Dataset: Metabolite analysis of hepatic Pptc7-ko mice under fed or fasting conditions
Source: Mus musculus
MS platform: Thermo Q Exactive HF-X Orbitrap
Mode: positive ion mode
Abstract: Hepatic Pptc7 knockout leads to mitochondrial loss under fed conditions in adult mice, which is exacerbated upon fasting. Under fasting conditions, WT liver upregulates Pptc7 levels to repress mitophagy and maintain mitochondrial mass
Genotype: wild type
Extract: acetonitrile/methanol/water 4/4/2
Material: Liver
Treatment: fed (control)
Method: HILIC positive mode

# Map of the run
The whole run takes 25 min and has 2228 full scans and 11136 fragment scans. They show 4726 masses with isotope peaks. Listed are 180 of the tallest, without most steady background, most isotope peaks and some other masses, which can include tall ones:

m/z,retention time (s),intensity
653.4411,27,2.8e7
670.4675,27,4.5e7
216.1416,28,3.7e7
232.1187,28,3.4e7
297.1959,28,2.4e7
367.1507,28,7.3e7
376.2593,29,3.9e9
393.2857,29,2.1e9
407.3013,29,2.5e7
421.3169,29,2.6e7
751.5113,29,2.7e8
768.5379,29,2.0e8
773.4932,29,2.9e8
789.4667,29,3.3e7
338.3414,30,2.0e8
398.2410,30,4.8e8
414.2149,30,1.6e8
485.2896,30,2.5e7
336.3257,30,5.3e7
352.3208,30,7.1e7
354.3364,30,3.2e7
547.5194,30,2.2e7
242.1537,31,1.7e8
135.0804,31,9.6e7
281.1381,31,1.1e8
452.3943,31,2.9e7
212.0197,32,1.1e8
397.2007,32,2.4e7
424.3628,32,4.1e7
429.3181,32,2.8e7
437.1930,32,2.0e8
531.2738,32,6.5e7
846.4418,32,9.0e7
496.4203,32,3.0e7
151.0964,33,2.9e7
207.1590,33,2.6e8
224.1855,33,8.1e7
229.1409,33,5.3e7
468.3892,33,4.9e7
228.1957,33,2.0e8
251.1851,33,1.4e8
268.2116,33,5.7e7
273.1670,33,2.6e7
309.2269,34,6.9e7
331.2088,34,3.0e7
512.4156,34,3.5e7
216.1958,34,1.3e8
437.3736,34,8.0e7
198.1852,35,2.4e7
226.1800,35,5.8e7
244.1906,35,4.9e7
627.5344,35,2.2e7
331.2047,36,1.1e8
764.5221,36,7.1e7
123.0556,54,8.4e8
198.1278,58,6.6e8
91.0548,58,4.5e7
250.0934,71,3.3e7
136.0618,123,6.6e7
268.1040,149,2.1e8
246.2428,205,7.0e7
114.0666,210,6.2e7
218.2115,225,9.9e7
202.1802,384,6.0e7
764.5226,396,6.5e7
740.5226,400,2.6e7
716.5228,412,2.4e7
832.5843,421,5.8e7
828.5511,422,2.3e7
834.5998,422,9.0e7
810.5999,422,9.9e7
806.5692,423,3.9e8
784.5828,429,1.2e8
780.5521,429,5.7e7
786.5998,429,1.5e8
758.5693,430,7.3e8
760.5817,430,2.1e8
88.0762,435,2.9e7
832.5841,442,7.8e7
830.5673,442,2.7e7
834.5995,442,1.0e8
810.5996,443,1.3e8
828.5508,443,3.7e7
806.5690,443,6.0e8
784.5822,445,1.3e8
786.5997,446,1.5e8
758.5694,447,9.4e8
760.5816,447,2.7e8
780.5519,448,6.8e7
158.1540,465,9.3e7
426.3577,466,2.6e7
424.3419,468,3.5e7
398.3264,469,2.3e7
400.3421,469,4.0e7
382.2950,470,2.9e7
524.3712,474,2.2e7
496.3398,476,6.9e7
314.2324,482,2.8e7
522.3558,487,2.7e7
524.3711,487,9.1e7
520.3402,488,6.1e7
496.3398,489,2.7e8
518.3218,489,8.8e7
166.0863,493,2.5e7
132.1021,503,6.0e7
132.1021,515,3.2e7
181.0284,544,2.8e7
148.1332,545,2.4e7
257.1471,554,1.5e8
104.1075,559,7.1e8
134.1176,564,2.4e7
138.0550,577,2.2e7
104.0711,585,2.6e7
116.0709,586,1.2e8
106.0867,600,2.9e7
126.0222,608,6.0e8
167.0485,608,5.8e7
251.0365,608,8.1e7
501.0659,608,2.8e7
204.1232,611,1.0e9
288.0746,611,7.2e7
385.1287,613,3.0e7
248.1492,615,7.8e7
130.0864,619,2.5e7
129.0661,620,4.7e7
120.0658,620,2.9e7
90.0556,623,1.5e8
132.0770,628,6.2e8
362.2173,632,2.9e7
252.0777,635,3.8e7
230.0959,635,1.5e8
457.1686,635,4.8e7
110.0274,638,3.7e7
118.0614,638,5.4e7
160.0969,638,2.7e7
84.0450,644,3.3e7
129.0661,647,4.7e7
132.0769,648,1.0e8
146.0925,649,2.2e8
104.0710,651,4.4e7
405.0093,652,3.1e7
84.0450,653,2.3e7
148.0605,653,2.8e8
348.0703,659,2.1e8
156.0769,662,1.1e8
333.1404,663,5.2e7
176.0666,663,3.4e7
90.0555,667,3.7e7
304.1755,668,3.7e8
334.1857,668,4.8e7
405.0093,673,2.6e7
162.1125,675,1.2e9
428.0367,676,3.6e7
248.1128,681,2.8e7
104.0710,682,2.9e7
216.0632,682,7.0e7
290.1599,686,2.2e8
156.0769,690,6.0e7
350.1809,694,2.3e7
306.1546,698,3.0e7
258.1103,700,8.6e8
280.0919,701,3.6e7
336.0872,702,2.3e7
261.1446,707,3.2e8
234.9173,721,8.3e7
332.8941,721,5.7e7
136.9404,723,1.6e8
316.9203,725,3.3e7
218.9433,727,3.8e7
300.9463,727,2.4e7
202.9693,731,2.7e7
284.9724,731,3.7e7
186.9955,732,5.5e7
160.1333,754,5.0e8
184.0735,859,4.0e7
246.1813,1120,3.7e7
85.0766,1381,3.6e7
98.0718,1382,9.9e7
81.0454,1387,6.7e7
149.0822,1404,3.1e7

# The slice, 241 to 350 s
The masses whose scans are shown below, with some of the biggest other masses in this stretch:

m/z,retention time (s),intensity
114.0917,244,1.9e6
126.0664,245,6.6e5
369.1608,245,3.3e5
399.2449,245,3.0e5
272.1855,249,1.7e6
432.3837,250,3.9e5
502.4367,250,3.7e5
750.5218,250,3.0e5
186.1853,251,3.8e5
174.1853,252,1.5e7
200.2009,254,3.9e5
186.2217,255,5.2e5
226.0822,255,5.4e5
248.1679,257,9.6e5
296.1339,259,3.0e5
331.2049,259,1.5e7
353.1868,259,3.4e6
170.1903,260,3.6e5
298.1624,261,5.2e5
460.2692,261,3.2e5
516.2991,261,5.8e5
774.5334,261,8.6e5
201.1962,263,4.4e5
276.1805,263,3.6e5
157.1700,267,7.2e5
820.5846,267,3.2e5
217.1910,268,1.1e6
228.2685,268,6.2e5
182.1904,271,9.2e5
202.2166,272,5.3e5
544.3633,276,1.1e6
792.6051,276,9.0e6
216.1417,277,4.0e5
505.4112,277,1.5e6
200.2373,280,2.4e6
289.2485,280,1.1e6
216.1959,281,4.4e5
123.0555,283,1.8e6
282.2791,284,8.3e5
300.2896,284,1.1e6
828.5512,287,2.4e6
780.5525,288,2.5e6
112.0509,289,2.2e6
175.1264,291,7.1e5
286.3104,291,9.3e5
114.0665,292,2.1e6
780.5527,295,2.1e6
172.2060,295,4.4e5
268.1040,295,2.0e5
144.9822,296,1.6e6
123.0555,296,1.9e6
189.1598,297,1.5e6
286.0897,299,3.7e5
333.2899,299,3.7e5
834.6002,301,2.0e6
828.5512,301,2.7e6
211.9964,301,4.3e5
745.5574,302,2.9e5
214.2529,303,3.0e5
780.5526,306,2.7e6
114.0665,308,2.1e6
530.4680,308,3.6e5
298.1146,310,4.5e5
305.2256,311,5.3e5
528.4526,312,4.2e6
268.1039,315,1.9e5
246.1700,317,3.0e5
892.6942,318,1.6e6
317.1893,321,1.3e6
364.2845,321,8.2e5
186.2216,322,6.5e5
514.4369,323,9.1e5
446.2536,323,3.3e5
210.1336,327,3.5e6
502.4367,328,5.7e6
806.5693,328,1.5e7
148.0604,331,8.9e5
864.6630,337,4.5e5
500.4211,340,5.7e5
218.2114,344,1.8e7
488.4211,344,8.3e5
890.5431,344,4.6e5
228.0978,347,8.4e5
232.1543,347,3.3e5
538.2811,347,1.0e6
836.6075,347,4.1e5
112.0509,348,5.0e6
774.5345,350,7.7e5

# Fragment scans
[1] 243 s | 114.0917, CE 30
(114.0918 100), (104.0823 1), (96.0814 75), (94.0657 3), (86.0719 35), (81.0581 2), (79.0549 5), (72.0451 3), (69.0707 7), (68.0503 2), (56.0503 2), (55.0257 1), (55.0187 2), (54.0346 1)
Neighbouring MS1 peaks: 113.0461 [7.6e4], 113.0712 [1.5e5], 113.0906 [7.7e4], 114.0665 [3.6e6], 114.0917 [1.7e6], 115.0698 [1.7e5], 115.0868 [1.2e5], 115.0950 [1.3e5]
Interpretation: C6H12NO+; most likely C6H11NO as [M+H]+. No structure assigned.
Peaks: 114.0918 = C6H12NO+ precursor; 96.0814 = C6H10N+ (loss of H2O); 79.0549 = C6H7+ (loss of H2O + NH3); 69.0707 = C5H9+ (loss of CH3NO)
Structure candidates for C6H11NO [M+H]+, most likely first: 1-(prop-2-enylamino)propan-2-one, C=CCNCC(C)=O: 0.06; 2,3,4,5-tetrahydro-1H-azepin-3-ol, OC1CCC=CNC1: 0.05; 1-imino-4-methylpentan-2-one, CC(C)CC(=O)C=N: 0.05; 3-(propylamino)prop-2-enal, CCCNC=CC=O: 0.05; Caprolactam, OC1=NCCCCC1: 0.04; not listed: 0.75

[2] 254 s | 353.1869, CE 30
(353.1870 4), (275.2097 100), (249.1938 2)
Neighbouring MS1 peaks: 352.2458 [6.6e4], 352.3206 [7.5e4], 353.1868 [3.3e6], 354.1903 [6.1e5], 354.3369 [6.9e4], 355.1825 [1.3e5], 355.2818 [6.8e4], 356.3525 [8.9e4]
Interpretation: The ion is C16H30N2NaO3S+. Another ion of the same compound would help confirm this.
Peaks: 353.1870 = C16H30N2NaO3S+ precursor; 275.2097 = C15H28N2NaO+ (loss of CH2O2S)

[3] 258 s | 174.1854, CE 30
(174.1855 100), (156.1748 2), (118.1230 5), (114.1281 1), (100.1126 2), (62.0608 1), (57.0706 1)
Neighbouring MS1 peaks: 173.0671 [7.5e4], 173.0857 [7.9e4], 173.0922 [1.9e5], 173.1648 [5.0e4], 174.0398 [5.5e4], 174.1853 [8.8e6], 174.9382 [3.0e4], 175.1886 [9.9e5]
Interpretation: The ion is C10H24NO+. May be an in-source fragment.
Peaks: 174.1855 = C10H24NO+ precursor; 156.1748 = C10H22N+ (loss of H2O); 118.1230 = C6H16NO+ (loss of C4H8); 114.1281 = C7H16N+ (loss of C3H8O); 100.1126 = C6H14N+ (loss of C4H10O); 62.0608 = C2H8NO+; 57.0706 = C4H9+

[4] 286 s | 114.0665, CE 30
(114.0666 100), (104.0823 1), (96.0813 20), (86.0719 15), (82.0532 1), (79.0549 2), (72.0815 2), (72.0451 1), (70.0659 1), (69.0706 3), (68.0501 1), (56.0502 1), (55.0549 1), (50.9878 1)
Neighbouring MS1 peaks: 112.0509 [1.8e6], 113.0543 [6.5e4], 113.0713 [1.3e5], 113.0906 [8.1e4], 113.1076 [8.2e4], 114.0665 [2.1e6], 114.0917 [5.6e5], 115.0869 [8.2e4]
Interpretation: The ion is C4H8N3O+.

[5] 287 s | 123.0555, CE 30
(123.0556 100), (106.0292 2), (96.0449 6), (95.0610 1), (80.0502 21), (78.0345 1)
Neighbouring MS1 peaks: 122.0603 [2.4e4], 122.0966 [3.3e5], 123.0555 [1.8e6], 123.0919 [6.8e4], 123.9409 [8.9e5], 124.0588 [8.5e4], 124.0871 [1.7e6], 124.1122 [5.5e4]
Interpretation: Likely Nicotinamide, NC(=O)c1cccnc1 or a close isomer (C6H6N2O, [M+H]+).
Peaks: 123.0556 = C6H7N2O+ precursor; 106.0292 = C6H4NO+ (loss of NH3); 96.0449 = C5H6NO+ (loss of HCN); 80.0502 = C5H6N+ (loss of HNCO); 78.0345 = C5H4N+ (loss of CH3NO)
Structure candidates for C6H6N2O [M+H]+, most likely first: Nicotinamide, NC(=O)c1cccnc1: 0.45; not listed: 0.55

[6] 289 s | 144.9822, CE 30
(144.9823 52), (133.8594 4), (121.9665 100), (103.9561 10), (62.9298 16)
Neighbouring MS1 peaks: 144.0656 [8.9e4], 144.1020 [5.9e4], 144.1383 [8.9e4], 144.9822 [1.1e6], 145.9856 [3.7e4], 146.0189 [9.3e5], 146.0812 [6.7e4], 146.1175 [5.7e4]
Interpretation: Likely inorganic or metal-containing ion.

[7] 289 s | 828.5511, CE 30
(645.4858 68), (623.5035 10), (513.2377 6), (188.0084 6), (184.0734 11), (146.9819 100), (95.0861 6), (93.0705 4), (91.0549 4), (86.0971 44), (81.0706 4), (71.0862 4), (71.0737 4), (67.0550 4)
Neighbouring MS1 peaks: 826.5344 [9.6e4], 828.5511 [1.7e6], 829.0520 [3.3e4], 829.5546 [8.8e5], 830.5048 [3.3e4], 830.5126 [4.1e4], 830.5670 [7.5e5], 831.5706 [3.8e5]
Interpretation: C46H80NNaO8P+; most likely C46H80NO8P as [M+Na]+. No structure assigned. Class: Glycerophospholipids.
Peaks: 645.4858 = C34H71NaO7P+; 188.0084 = C4H8NNaO4P+; 146.9819 = C2H5NaO4P+; 95.0861 = C7H11+; 93.0705 = C7H9+; 86.0971 = C5H12N+; 81.0706 = C6H9+

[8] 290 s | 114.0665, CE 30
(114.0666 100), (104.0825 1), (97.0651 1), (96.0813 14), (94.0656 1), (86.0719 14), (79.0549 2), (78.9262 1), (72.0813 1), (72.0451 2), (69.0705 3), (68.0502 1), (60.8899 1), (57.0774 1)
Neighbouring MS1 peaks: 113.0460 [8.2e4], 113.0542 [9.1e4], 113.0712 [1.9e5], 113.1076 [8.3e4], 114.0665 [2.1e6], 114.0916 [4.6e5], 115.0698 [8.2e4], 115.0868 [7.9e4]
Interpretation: The ion is C4H8N3O+.

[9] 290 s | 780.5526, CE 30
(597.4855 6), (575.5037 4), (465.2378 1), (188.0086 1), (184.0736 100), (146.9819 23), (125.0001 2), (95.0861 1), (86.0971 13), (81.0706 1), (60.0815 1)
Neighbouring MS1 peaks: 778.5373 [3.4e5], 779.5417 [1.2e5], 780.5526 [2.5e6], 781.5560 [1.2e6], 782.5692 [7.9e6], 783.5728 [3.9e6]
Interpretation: Ion formula probably C42H80NNaO8P+. Another ion of the same compound would help confirm this.
Peaks: 575.5037 = C35H68NaO4+; 146.9819 = C2H5NaO4P+; 86.0971 = C5H12N+

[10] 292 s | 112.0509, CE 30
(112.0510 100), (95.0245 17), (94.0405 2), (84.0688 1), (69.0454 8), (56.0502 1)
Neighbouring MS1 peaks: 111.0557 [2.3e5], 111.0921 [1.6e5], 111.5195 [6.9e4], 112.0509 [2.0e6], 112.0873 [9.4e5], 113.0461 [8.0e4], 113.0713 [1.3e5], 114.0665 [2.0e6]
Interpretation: [M+H]+ of C4H5N3O, probably Cytosine, N=c1ccnc(O)[nH]1.
Peaks: 112.0510 = C4H6N3O+ precursor; 95.0245 = C4H3N2O+ (loss of NH3); 94.0405 = C4H4N3+ (loss of H2O); 69.0454 = C3H5N2+ (loss of HNCO); 56.0502 = C3H6N+ (loss of CN2O)
Structure candidates for C4H5N3O [M+H]+, most likely first: Cytosine, N=c1ccnc(O)[nH]1: 0.75; not listed: 0.25

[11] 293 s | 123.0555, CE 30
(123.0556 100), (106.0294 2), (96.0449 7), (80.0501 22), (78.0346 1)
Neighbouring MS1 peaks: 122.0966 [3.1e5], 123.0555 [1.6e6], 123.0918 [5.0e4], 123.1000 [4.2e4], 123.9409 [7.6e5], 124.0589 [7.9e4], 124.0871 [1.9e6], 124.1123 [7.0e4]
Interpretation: Likely Nicotinamide, NC(=O)c1cccnc1 or a close isomer (C6H6N2O, [M+H]+).
Peaks: 123.0556 = C6H7N2O+ precursor; 106.0294 = C6H4NO+ (loss of NH3); 96.0449 = C5H6NO+ (loss of HCN); 80.0501 = C5H6N+ (loss of HNCO); 78.0346 = C5H4N+ (loss of CH3NO)
Structure candidates for C6H6N2O [M+H]+, most likely first: Nicotinamide, NC(=O)c1cccnc1: 0.45; not listed: 0.55

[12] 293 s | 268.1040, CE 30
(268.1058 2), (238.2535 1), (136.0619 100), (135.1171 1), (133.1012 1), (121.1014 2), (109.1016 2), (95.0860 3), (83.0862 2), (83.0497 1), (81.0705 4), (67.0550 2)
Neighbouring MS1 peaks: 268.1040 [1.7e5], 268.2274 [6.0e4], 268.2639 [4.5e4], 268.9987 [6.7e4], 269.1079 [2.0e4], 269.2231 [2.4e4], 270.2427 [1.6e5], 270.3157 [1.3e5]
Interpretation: [M+H]+ of C10H13N5O4, probably Adenosine, Nc1ncnc2c1ncn2C1OC(CO)C(O)C1O. Class: Purine nucleosides.
Peaks: 268.1058 = C10H14N5O4+ precursor; 136.0619 = C5H6N5+ protonated adenine
Structure candidates for C10H13N5O4 [M+H]+, most likely first: Adenosine, Nc1ncnc2c1ncn2C1OC(CO)C(O)C1O: 0.79; not listed: 0.21

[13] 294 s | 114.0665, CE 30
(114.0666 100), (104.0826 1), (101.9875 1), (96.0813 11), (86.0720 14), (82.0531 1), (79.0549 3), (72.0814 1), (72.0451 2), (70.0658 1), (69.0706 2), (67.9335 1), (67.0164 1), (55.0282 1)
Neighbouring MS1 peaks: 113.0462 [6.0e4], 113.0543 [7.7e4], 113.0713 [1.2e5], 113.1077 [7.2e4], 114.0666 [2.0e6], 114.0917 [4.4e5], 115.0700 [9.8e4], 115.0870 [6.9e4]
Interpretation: [M+H]+ of C4H7N3O, probably Creatinine, CN1CC(=O)NC1=N.
Peaks: 114.0666 = C4H8N3O+ precursor; 86.0720 = C3H8N3+ (loss of CO); 72.0451 = C3H6NO+ (loss of CH2N2)
Structure candidates, most likely first: Creatinine, CN1CC(=O)NC1=N as [M+H]+: 0.75; Creatine, CN(CC(=O)O)C(=N)N as [M+H-H2O]+: 0.05; not listed: 0.20

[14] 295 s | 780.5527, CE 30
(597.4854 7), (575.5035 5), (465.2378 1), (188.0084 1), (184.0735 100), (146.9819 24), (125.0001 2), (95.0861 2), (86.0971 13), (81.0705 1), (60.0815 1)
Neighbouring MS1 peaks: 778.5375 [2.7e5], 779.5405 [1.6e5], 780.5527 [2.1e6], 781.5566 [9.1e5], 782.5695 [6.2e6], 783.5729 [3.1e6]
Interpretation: Ion formula probably C42H80NNaO8P+. Class: Glycerophospholipids. Another ion of the same compound would help confirm this.
Peaks: 575.5035 = C35H68NaO4+; 146.9819 = C2H5NaO4P+; 86.0971 = C5H12N+

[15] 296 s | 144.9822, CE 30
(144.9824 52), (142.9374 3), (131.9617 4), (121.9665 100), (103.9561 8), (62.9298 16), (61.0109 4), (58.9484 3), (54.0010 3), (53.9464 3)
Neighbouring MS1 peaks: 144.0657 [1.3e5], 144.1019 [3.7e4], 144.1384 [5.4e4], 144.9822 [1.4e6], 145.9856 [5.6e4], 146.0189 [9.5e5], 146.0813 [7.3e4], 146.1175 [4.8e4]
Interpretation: Likely inorganic or metal-containing ion.

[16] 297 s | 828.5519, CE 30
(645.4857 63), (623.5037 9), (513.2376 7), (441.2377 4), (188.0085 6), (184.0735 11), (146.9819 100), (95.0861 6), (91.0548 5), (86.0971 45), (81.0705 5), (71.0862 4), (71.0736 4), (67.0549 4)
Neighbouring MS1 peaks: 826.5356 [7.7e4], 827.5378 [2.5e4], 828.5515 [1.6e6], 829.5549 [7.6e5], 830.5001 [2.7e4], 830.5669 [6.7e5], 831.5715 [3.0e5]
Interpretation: C46H80NNaO8P+; most likely C46H80NO8P as [M+Na]+. No structure assigned.
Peaks: 645.4857 = C34H71NaO7P+; 188.0085 = C4H8NNaO4P+; 146.9819 = C2H5NaO4P+; 95.0861 = C7H11+; 91.0548 = C7H7+; 86.0971 = C5H12N+; 81.0705 = C6H9+; 71.0862 = C5H11+

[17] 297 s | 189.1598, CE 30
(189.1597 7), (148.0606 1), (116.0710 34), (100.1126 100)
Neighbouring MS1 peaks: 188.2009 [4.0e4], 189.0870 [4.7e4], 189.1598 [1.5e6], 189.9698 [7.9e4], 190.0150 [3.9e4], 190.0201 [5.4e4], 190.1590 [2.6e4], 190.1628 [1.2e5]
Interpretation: The ion is C9H21N2O2+.
Peaks: 189.1597 = C9H21N2O2+ precursor; 116.0710 = C5H10NO2+ (loss of C4H11N); 100.1126 = C6H14N+ (loss of C3H7NO2)

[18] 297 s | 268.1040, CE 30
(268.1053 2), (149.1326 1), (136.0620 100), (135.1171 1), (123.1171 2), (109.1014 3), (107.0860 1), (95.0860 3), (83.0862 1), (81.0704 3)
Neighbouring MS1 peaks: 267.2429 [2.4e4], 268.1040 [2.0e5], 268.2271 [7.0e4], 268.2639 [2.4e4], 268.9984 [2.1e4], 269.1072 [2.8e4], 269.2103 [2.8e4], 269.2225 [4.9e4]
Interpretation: [M+H]+ of C10H13N5O4, probably Adenosine, Nc1ncnc2c1ncn2C1OC(CO)C(O)C1O.
Peaks: 268.1053 = C10H14N5O4+ precursor; 136.0620 = C5H6N5+ protonated adenine
Structure candidates for C10H13N5O4 [M+H]+, most likely first: Adenosine, Nc1ncnc2c1ncn2C1OC(CO)C(O)C1O: 0.79; not listed: 0.21

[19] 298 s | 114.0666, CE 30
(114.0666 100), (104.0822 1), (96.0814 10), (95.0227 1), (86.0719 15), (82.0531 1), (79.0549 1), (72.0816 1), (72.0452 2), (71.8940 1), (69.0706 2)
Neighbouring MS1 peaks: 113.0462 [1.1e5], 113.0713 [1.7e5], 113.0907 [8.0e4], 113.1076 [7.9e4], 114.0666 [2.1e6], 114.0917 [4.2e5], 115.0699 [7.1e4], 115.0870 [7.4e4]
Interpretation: [M+H]+ of C4H7N3O, probably Creatinine, CN1CC(=O)NC1=N.
Peaks: 114.0666 = C4H8N3O+ precursor; 86.0719 = C3H8N3+ (loss of CO); 72.0452 = C3H6NO+ (loss of CH2N2)
Structure candidates, most likely first: Creatinine, CN1CC(=O)NC1=N as [M+H]+: 0.76; Creatine, CN(CC(=O)O)C(=N)N as [M+H-H2O]+: 0.05; not listed: 0.19

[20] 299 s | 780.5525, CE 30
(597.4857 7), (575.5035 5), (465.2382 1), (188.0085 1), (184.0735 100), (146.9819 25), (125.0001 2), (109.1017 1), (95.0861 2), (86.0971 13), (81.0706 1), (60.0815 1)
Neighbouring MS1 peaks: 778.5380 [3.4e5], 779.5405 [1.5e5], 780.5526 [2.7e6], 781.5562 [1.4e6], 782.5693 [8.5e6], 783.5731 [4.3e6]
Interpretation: Ion formula probably C42H80NNaO8P+. Another ion of the same compound would help confirm this.
Peaks: 575.5035 = C35H68NaO4+; 146.9819 = C2H5NaO4P+; 86.0971 = C5H12N+

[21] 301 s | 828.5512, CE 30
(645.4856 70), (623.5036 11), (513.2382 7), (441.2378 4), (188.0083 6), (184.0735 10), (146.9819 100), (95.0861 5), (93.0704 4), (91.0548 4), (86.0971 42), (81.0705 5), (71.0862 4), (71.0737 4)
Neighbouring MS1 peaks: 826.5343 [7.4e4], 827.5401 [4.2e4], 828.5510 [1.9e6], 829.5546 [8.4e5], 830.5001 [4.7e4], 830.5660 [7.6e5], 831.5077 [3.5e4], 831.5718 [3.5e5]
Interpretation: C46H80NNaO8P+; most likely C46H80NO8P as [M+Na]+. No structure assigned.
Peaks: 645.4856 = C34H71NaO7P+; 513.2382 = C27H39NaO6P+; 188.0083 = C4H8NNaO4P+; 146.9819 = C2H5NaO4P+; 95.0861 = C7H11+; 91.0548 = C7H7+; 86.0971 = C5H12N+; 81.0705 = C6H9+

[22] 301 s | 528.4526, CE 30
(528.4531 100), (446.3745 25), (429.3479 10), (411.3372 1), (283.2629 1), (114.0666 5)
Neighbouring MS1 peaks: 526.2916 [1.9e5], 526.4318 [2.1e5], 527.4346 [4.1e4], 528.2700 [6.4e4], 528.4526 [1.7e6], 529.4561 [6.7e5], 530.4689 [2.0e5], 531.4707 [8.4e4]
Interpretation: Formula candidates: C33H58N3O2+, score 0.83. Top candidate: [M+H]+ of C33H57N3O2. Under C33H58N3O2+: fragment formulas: 446.3745 C27H48N3O2+, 429.3479 C27H45N2O2+, 114.0666 C4H8N3O+.

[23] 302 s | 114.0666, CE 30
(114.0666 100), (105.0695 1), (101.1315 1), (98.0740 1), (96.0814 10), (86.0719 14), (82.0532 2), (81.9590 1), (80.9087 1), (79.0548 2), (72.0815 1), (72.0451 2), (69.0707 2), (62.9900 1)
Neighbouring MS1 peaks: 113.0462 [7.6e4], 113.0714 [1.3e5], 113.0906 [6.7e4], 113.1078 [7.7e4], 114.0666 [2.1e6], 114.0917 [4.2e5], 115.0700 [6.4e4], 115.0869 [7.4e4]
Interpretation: [M+H]+ of C4H7N3O, probably Creatinine, CN1CC(=O)NC1=N.

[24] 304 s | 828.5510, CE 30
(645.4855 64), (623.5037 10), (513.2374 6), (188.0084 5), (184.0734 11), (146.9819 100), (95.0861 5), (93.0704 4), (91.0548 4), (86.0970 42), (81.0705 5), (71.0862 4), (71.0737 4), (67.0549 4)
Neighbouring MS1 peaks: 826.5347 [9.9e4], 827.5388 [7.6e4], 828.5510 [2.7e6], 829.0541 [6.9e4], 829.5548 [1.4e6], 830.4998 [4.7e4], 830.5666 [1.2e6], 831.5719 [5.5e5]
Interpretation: C46H80NNaO8P+; most likely C46H80NO8P as [M+Na]+. No structure assigned. Class: Glycerophospholipids.
Peaks: 645.4855 = C34H71NaO7P+; 188.0084 = C4H8NNaO4P+; 146.9819 = C2H5NaO4P+; 95.0861 = C7H11+; 86.0970 = C5H12N+; 81.0705 = C6H9+

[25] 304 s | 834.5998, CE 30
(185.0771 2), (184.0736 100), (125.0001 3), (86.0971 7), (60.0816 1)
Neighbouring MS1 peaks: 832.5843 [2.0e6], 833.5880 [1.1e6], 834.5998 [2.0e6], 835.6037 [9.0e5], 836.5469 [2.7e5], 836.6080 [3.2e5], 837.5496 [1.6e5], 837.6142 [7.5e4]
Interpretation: phosphatidylcholine; PC 40:6; C48H84NO8P; [M+H]+.
Peaks: 184.0736 = C5H15NO4P+; 86.0971 = C5H12N+

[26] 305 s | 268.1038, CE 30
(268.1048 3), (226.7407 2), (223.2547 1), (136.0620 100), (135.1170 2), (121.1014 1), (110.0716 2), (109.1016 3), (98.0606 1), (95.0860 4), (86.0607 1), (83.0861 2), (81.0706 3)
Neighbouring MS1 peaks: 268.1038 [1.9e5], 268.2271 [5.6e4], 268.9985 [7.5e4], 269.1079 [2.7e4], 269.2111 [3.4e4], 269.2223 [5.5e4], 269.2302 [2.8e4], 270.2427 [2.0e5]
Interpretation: [M+H]+ of C10H13N5O4; a weak lead is Adenosine, Nc1ncnc2c1ncn2C1OC(CO)C(O)C1O or something close to it. Class: Purine nucleosides.
Peaks: 268.1048 = C10H14N5O4+ precursor; 136.0620 = C5H6N5+
Structure candidates for C10H13N5O4 [M+H]+, most likely first: Adenosine, Nc1ncnc2c1ncn2C1OC(CO)C(O)C1O: 0.37; not listed: 0.63

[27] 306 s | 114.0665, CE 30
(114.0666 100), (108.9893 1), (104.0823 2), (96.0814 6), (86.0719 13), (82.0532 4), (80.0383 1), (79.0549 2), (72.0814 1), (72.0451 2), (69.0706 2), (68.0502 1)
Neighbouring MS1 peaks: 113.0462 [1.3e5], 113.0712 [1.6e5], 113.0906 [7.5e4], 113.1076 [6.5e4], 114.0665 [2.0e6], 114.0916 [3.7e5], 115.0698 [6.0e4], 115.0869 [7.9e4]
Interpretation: [M+H]+ of C4H7N3O, probably Creatinine, CN1CC(=O)NC1=N.
Peaks: 114.0666 = C4H8N3O+ precursor; 86.0719 = C3H8N3+ (loss of CO); 72.0451 = C3H6NO+ (loss of CH2N2)
Structure candidates, most likely first: Creatinine, CN1CC(=O)NC1=N as [M+H]+: 0.74; Creatine, CN(CC(=O)O)C(=N)N as [M+H-H2O]+: 0.05; not listed: 0.21

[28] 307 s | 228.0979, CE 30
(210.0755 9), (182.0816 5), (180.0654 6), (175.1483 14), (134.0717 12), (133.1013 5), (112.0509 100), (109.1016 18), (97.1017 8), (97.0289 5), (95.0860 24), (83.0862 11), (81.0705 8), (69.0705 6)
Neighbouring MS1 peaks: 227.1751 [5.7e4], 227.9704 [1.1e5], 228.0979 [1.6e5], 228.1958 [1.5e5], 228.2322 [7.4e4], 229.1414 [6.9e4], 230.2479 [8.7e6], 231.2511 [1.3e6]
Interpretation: [M+H]+ of C9H13N3O4, probably Deoxycytidine, N=c1ccn(C2CC(O)C(CO)O2)c(O)n1. The spectrum may be mixed.
Peaks: 134.0717 = C7H8N3+ (loss of C2H6O4); 112.0509 = C4H6N3O+ from *n1ccc(=N)nc1O; 109.1016 = C8H13+; 97.1017 = C7H13+; 97.0289 = C5H5O2+; 95.0860 = C7H11+; 83.0862 = C6H11+; 81.0705 = C6H9+; 69.0705 = C5H9+
Structure candidates for C9H13N3O4 [M+H]+, most likely first: Deoxycytidine, N=c1ccn(C2CC(O)C(CO)O2)c(O)n1: 0.76; not listed: 0.24

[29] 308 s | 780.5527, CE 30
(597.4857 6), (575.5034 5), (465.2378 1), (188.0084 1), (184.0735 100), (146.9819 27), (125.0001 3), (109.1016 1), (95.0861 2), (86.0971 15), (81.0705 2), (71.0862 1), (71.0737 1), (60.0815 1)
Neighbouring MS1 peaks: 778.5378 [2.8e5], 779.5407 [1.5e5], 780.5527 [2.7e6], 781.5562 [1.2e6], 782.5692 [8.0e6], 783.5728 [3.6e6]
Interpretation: Ion formula probably C42H80NNaO8P+. Class: Glycerophospholipids. Another ion of the same compound would help confirm this.
Peaks: 575.5034 = C35H68NaO4+; 146.9819 = C2H5NaO4P+; 86.0971 = C5H12N+

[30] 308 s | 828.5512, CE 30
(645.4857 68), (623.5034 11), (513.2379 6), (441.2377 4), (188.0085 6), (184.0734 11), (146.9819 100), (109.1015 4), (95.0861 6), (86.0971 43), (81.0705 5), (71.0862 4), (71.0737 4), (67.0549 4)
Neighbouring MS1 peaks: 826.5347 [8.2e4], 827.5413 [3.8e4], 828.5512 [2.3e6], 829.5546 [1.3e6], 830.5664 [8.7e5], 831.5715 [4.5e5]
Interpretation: C46H80NNaO8P+; most likely C46H80NO8P as [M+Na]+. No structure assigned. Class: Glycerophospholipids.
Peaks: 645.4857 = C34H71NaO7P+; 188.0085 = C4H8NNaO4P+; 146.9819 = C2H5NaO4P+; 95.0861 = C7H11+; 86.0971 = C5H12N+; 81.0705 = C6H9+; 71.0862 = C5H11+

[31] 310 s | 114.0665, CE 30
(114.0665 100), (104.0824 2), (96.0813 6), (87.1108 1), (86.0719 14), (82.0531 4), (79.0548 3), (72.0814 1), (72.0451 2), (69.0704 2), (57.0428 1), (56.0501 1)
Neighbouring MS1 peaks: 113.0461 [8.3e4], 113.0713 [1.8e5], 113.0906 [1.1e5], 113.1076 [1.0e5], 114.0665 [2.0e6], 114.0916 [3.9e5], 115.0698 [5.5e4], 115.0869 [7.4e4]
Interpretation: [M+H]+ of C4H7N3O; a weak lead is Creatinine, CN1CC(=O)NC1=N or something close to it.

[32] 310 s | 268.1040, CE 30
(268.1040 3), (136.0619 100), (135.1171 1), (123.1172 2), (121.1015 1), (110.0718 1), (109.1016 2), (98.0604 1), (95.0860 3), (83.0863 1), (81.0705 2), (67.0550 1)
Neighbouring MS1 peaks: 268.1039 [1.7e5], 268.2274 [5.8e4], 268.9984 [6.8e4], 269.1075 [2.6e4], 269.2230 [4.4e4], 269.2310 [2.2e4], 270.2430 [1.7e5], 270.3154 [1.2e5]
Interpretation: [M+H]+ of C10H13N5O4, probably Adenosine, Nc1ncnc2c1ncn2C1OC(CO)C(O)C1O. Class: Purine nucleosides.
Peaks: 268.1040 = C10H14N5O4+ precursor; 136.0619 = C5H6N5+ protonated adenine
Structure candidates for C10H13N5O4 [M+H]+, most likely first: Adenosine, Nc1ncnc2c1ncn2C1OC(CO)C(O)C1O: 0.79; not listed: 0.21

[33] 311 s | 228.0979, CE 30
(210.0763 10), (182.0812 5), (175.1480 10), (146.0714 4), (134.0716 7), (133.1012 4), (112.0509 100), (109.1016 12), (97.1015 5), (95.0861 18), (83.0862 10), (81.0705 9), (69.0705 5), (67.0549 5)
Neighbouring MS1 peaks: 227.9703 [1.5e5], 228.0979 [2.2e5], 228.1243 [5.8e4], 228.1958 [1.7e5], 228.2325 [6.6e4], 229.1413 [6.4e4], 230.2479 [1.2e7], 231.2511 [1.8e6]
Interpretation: [M+H]+ of C9H13N3O4, probably Deoxycytidine, N=c1ccn(C2CC(O)C(CO)O2)c(O)n1. The spectrum may be mixed.
Peaks: 134.0716 = C7H8N3+ (loss of C2H6O4); 112.0509 = C4H6N3O+ from *n1ccc(=N)nc1O; 109.1016 = C8H13+; 97.1015 = C7H13+; 95.0861 = C7H11+; 83.0862 = C6H11+; 81.0705 = C6H9+; 69.0705 = C5H9+; 67.0549 = C5H7+
Structure candidates for C9H13N3O4 [M+H]+, most likely first: Deoxycytidine, N=c1ccn(C2CC(O)C(CO)O2)c(O)n1: 0.77; not listed: 0.23

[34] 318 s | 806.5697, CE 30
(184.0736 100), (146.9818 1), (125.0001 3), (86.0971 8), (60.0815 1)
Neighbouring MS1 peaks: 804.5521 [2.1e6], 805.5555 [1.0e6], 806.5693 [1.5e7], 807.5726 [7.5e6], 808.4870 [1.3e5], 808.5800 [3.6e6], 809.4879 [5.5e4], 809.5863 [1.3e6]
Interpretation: Level 3: PC 38:6 | C46H80NO8P | [M+H]+.
Peaks: 184.0736 = C5H15NO4P+; 86.0971 = C5H12N+

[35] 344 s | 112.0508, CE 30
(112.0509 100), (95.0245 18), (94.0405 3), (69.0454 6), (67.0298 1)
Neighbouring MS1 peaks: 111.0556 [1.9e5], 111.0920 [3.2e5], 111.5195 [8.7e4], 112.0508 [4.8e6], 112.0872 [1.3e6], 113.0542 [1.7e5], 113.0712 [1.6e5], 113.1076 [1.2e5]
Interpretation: The ion is C4H6N3O+. Class: Diazines. May be an in-source fragment.
Peaks: 112.0509 = C4H6N3O+ precursor; 95.0245 = C4H3N2O+ (loss of NH3); 94.0405 = C4H4N3+ (loss of H2O); 69.0454 = C3H5N2+ (loss of HNCO)

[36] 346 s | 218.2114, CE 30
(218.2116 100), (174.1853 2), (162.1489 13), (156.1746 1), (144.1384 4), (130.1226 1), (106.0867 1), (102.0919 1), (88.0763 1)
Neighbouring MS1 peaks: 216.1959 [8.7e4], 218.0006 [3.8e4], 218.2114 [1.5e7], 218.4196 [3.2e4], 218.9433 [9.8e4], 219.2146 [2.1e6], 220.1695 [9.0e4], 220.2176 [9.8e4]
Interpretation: The ion is C12H28NO2+.
Peaks: 218.2116 = C12H28NO2+ precursor; 174.1853 = C10H24NO+ (loss of C2H4O); 162.1489 = C8H20NO2+ (loss of C4H8); 156.1746 = C10H22N+ (loss of C2H6O2); 144.1384 = C8H18NO+ (loss of C4H10O); 130.1226 = C7H16NO+ (loss of C5H12O); 106.0867 = C4H12NO2+; 102.0919 = C5H12NO+; 88.0763 = C4H10NO+

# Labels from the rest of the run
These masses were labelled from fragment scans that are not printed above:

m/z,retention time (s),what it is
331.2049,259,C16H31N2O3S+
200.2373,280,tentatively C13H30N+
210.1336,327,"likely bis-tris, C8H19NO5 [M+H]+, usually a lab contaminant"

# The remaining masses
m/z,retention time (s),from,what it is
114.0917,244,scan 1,probably C6H11NO [M+H]+
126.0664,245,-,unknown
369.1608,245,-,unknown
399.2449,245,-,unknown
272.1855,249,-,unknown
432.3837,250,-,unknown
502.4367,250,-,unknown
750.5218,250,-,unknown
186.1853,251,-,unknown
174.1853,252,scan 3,C10H24NO+
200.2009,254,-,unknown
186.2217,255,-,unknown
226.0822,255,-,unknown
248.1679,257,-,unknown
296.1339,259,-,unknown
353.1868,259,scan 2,probably C16H30N2NaO3S+
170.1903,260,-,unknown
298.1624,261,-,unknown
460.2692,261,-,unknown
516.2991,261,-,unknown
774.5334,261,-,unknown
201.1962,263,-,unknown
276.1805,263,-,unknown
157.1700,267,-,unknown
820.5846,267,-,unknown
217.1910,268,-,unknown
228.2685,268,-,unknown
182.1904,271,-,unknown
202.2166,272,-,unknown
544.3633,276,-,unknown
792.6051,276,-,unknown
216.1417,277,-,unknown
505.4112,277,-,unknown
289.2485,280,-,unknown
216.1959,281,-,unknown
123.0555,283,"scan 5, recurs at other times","likely Nicotinamide or an isomer, C6H6N2O [M+H]+ (perhaps background, or a peak's tail)"
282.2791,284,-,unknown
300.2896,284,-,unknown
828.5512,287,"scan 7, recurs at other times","probably C46H80NO8P [M+Na]+ (perhaps background, or a peak's tail)"
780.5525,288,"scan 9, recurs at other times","tentatively C42H80NNaO8P+ (perhaps background, or a peak's tail)"
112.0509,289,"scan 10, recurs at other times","likely Cytosine, C4H5N3O [M+H]+ (perhaps background, or a peak's tail)"
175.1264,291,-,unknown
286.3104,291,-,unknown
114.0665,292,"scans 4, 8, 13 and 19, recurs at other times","likely Creatinine, C4H7N3O [M+H]+ (perhaps background, or a peak's tail)"
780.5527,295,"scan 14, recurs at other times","tentatively C42H80NNaO8P+ (perhaps background, or a peak's tail)"
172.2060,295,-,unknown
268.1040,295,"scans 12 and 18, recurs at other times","likely Adenosine, C10H13N5O4 [M+H]+ (perhaps background, or a peak's tail)"
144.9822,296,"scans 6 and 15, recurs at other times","probably an inorganic or metal-containing ion (perhaps background, or a peak's tail)"
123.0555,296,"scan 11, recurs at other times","likely Nicotinamide or an isomer, C6H6N2O [M+H]+ (perhaps background, or a peak's tail)"
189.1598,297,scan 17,C9H21N2O2+
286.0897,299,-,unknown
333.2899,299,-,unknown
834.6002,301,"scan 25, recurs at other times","PC 40:6, C48H84NO8P [M+H]+ (perhaps background, or a peak's tail)"
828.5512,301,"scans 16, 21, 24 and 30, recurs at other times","probably C46H80NO8P [M+Na]+ (perhaps background, or a peak's tail)"
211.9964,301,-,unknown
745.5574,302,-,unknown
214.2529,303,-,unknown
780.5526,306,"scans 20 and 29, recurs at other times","tentatively C42H80NNaO8P+ (perhaps background, or a peak's tail)"
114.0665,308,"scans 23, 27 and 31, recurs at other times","likely Creatinine, C4H7N3O [M+H]+ (perhaps background, or a peak's tail)"
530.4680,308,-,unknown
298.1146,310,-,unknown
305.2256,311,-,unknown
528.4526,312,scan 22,unknown
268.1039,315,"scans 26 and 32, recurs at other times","likely Adenosine, C10H13N5O4 [M+H]+ (perhaps background, or a peak's tail)"
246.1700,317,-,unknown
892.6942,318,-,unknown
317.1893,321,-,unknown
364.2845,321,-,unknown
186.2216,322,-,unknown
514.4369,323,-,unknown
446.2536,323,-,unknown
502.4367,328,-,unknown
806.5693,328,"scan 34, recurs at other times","PC 38:6, C46H80NO8P [M+H]+ (perhaps background, or a peak's tail)"
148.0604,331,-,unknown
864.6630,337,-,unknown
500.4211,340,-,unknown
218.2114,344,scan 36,C12H28NO2+
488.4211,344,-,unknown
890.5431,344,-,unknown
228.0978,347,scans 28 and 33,"likely Deoxycytidine, C9H13N3O4 [M+H]+ (the spectrum may be mixed)"
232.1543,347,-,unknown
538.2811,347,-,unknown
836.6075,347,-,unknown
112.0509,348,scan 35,C4H6N3O+
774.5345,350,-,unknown